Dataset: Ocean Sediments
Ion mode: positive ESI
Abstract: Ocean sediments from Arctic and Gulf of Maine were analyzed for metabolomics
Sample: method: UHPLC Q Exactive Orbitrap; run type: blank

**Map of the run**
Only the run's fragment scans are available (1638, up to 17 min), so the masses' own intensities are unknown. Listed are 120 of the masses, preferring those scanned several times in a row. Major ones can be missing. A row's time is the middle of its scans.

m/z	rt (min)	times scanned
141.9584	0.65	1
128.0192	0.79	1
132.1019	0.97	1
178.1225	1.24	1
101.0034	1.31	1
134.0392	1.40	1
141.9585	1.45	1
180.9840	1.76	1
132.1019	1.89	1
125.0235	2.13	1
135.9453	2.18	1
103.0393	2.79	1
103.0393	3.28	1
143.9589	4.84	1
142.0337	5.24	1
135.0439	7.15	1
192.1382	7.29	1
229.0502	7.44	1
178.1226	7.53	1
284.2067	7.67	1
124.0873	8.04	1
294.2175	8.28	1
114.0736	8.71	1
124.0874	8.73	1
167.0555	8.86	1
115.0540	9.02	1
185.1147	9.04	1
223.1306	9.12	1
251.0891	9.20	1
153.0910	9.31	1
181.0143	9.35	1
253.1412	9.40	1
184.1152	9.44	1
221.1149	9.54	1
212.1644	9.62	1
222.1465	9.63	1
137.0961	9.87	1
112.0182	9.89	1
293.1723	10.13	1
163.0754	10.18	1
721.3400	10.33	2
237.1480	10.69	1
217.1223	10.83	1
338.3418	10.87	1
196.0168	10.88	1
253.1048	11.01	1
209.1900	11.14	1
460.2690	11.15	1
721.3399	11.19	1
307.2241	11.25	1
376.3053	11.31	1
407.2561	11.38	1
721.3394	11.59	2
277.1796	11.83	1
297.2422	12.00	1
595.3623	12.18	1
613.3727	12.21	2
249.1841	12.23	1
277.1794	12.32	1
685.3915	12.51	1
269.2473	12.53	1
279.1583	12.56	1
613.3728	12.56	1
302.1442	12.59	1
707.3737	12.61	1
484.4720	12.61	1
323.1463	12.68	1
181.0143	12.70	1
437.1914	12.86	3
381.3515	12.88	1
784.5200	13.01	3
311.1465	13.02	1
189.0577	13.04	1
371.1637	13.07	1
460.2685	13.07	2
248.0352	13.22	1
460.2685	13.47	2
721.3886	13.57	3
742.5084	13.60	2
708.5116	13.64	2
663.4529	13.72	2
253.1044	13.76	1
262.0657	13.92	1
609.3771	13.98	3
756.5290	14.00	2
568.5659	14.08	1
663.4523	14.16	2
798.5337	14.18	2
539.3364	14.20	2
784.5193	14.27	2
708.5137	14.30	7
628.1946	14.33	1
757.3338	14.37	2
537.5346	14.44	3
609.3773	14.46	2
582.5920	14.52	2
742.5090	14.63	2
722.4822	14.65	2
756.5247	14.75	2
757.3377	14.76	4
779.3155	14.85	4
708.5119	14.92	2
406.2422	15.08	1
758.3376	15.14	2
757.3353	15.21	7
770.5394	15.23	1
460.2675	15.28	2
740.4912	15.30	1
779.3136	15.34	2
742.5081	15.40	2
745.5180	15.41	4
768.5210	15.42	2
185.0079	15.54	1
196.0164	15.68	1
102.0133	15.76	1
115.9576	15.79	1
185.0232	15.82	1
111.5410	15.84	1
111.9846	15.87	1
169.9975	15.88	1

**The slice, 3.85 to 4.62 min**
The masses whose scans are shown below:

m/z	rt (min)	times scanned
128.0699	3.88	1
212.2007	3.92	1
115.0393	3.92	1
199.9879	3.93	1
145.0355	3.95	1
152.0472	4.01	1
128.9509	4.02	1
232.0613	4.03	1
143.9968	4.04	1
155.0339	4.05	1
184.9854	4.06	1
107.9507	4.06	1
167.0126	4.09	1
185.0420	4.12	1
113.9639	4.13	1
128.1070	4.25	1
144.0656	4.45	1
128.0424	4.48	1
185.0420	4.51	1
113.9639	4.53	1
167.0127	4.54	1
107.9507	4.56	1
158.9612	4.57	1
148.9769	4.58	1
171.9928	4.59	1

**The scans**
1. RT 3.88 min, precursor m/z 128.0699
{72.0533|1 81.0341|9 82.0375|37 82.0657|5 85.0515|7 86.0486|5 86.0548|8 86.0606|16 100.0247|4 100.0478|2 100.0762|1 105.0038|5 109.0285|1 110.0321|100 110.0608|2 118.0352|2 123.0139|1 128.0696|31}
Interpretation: Precursor loses C2H2O to 86.0606. By mass alone: 86.0606 C4H8NO+, 81.0341 C5H5O+.

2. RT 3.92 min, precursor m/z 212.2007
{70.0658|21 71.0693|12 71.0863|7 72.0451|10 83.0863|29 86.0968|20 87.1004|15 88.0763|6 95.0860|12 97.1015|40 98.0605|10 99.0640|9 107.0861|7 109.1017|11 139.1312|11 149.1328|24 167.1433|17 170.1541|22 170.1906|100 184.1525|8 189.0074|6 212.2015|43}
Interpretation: Ion C13H26NO+, likely [M+H]+ of C13H25NO; structure open.
Annotated peaks: m/z 212.2015 C13H26NO+ precursor; m/z 170.1906 C11H24N+ (loss of C2H2O); m/z 170.1541 C10H20NO+ (loss of C3H6); m/z 167.1433 C11H19O+ (loss of C2H7N); m/z 149.1328 C11H17+; m/z 109.1017 C8H13+; m/z 107.0861 C8H11+; m/z 98.0605 C5H8NO+; m/z 97.1015 C7H13+; m/z 95.0860 C7H11+; m/z 88.0763 C4H10NO+; m/z 86.0968 C5H12N+; m/z 83.0863 C6H11+; m/z 72.0451 C3H6NO+; m/z 71.0863 C5H11+; m/z 70.0658 C4H8N+
Ranked candidates for C13H25NO [M+H]+: N-undec-10-enylacetamide, C=CCCCCCCCCCNC(C)=O, p=0.13; other, p=0.87

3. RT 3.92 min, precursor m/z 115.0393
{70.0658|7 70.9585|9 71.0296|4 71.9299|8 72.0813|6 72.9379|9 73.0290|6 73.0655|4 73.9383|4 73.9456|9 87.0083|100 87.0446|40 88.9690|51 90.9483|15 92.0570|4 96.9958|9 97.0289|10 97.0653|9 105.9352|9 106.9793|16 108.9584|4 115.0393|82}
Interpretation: Ion C5H7O3+, likely [M+H]+ of C5H6O3; structure open. This scan alone may not settle the call.
Annotated peaks: m/z 115.0393 C5H7O3+ precursor; m/z 97.0289 C5H5O2+ (loss of H2O); m/z 87.0446 C4H7O2+ (loss of CO); m/z 87.0083 C3H3O3+ (loss of C2H4); m/z 73.0290 C3H5O2+ (loss of C2H2O)

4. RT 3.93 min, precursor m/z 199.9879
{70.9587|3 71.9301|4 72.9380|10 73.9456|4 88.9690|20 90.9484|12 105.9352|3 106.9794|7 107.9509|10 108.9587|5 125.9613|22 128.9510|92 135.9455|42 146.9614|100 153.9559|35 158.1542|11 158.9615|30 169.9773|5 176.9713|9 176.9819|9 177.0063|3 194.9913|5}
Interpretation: Likely inorganic or metal-containing ion.

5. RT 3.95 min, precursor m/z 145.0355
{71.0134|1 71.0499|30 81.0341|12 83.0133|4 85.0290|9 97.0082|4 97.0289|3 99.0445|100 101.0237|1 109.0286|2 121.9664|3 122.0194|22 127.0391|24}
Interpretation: By mass alone: 99.0445 C5H7O2+.

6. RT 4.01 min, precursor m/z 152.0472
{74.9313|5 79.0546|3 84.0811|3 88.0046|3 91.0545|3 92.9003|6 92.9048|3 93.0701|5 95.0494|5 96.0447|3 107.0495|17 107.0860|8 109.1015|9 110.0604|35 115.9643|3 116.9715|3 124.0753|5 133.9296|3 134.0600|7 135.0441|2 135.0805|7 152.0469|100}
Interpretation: By mass alone: 107.0495 C7H7O+, 96.0447 C5H6NO+, 95.0494 C6H7O+, 91.0545 C7H7+, 84.0811 C5H10N+, 79.0546 C6H7+.

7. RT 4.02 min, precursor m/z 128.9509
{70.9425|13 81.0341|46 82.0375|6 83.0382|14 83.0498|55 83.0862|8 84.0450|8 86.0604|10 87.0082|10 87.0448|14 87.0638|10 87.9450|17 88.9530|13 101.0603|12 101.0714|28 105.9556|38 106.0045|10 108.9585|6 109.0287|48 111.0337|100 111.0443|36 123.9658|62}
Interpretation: Not annotated.

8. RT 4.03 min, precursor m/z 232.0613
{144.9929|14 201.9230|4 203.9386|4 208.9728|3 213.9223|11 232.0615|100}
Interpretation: [M+Na]+ of C7H15NO4S: 3[N-Morpholino]propane sulfonic acid, O=S(=O)(O)CCCN1CCOCC1, or an isomer much like it.

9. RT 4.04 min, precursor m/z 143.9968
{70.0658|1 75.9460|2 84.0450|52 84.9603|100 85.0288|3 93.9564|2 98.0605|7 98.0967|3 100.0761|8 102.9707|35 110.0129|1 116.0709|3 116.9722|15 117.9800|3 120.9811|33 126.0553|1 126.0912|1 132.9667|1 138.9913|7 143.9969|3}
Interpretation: Unassigned.

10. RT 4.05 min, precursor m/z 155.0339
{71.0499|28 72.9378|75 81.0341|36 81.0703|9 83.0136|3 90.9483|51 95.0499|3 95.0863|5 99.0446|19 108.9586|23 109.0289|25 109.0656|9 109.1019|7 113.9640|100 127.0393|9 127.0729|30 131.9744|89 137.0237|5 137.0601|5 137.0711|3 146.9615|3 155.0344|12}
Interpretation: The ion is C7H7O4+. This scan alone may not settle the call. Much of the strong signal is not assigned to this ion.

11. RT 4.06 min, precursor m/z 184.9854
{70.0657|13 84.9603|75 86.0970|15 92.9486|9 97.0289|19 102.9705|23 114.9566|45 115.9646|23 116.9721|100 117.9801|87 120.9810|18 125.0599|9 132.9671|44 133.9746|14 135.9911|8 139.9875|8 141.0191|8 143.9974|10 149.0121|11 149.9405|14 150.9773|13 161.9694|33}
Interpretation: Likely inorganic or metal-containing ion.

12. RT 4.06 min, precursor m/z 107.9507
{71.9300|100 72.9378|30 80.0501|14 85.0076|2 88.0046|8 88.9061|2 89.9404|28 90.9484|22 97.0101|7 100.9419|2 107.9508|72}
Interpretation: Likely inorganic or metal-containing ion.

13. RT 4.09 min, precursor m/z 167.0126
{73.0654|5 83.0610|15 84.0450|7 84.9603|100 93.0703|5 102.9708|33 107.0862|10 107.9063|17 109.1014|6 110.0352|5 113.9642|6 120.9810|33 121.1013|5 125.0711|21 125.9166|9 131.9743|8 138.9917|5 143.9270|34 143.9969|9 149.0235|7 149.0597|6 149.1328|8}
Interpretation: No annotation.

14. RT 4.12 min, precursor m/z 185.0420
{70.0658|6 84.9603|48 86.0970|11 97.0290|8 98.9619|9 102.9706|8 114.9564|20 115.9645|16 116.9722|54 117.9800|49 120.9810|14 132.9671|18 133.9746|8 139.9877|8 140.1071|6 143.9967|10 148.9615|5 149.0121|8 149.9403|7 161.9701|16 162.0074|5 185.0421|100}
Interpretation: Likely inorganic or metal-containing ion.

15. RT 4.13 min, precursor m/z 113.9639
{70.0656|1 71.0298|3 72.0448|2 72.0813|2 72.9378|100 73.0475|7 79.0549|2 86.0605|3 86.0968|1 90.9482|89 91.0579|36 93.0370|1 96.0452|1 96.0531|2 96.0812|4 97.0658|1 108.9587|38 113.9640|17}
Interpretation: Probably not a sample metabolite as such: iron adduct ion, FeC2H4NO+.

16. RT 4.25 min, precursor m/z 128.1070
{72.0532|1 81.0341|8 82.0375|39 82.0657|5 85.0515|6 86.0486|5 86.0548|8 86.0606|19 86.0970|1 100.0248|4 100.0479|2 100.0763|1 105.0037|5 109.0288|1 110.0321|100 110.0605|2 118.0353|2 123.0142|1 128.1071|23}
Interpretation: Tentative composition C7H14NO+. Much of the strong signal is not assigned to this ion.

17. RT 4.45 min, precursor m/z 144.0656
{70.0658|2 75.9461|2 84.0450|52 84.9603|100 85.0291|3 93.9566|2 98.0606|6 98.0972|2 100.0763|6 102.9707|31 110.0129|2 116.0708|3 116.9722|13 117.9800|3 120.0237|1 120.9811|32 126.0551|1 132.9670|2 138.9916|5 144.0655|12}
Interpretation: The ion is C6H10NO3+. This scan alone may not settle the call. Much of the strong signal is not assigned to this ion.

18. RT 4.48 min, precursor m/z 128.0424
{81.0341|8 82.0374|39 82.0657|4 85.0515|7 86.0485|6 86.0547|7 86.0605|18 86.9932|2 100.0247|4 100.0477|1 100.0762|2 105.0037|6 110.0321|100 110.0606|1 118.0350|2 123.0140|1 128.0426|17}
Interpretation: The ion is C6H7O3+. The selected precursor is its M+1 isotope peak.

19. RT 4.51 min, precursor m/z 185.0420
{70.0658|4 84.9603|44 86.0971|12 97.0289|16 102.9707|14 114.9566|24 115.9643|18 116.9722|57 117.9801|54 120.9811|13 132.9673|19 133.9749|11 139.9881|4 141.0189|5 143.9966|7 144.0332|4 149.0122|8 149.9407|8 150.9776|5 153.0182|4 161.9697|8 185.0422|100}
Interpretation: Likely inorganic or metal-containing ion.

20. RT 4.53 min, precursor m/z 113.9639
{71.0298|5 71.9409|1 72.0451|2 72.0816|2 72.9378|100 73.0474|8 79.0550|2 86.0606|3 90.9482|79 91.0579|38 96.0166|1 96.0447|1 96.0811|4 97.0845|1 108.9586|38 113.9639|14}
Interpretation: Probably not a sample metabolite as such: iron adduct ion, FeC2H4NO+.

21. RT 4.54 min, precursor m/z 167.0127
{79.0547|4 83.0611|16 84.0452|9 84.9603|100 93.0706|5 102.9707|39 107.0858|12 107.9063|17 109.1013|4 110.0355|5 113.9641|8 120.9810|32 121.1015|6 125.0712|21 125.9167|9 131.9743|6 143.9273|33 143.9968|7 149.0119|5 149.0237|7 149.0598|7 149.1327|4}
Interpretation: Not annotated.

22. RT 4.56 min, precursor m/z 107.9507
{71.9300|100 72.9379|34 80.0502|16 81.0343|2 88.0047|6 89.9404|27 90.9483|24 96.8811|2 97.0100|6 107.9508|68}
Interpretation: Likely inorganic or metal-containing ion.

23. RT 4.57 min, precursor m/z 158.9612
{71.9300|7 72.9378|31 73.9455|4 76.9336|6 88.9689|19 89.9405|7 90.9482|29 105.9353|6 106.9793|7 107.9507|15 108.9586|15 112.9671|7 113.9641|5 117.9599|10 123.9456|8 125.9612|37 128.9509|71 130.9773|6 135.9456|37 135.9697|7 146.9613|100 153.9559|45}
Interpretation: Likely inorganic or metal-containing ion.

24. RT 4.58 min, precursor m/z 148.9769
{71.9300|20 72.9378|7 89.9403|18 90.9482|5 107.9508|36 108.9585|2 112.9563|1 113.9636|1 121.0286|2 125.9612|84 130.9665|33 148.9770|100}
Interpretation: Likely inorganic or metal-containing ion.

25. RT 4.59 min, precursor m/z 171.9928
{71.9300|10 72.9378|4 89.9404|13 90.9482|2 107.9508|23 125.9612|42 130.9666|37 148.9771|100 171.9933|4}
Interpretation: Likely inorganic or metal-containing ion.

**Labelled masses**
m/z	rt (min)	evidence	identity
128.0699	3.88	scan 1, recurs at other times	no label (perhaps background, or a peak's tail)
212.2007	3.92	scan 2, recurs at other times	probably C13H25NO [M+H]+ (perhaps background, or a peak's tail)
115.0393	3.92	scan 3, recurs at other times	probably C5H6O3 [M+H]+ (perhaps background, or a peak's tail)
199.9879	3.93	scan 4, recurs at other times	probably an inorganic or metal-containing ion (perhaps background, or a peak's tail)
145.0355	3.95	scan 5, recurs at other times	no label (perhaps background, or a peak's tail)
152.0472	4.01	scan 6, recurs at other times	no label (perhaps background, or a peak's tail)
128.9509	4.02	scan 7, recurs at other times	no label (perhaps background, or a peak's tail)
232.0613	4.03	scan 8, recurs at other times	likely 3[N-Morpholino]propane sulfonic acid or an isomer, C7H15NO4S [M+Na]+, usually a lab contaminant (perhaps background, or a peak's tail)
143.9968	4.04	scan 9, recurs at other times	no label (perhaps background, or a peak's tail)
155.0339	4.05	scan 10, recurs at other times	probably C7H7O4+ (the spectrum may be mixed) (perhaps background, or a peak's tail)
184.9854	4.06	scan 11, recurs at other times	probably an inorganic or metal-containing ion (perhaps background, or a peak's tail)
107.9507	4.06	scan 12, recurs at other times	probably an inorganic or metal-containing ion (perhaps background, or a peak's tail)
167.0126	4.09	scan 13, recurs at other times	no label (perhaps background, or a peak's tail)
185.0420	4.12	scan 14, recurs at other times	probably an inorganic or metal-containing ion (perhaps background, or a peak's tail)
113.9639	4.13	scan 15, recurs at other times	probably an iron adduct ion (perhaps background, or a peak's tail)
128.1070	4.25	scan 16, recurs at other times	tentatively C7H14NO+ (the spectrum may be mixed) (perhaps background, or a peak's tail)
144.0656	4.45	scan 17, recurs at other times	probably C6H10NO3+ (the spectrum may be mixed) (perhaps background, or a peak's tail)
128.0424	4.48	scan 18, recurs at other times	perhaps an isotope peak of C6H7O3+ (perhaps background, or a peak's tail)
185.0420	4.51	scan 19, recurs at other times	probably an inorganic or metal-containing ion (perhaps background, or a peak's tail)
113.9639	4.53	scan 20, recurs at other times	probably an iron adduct ion (perhaps background, or a peak's tail)
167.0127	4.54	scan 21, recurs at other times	no label (perhaps background, or a peak's tail)
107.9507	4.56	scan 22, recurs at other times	probably an inorganic or metal-containing ion (perhaps background, or a peak's tail)
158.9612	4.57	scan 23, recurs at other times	probably an inorganic or metal-containing ion (perhaps background, or a peak's tail)
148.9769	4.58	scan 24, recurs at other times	probably an inorganic or metal-containing ion (perhaps background, or a peak's tail)
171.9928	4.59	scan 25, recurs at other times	probably an inorganic or metal-containing ion (perhaps background, or a peak's tail)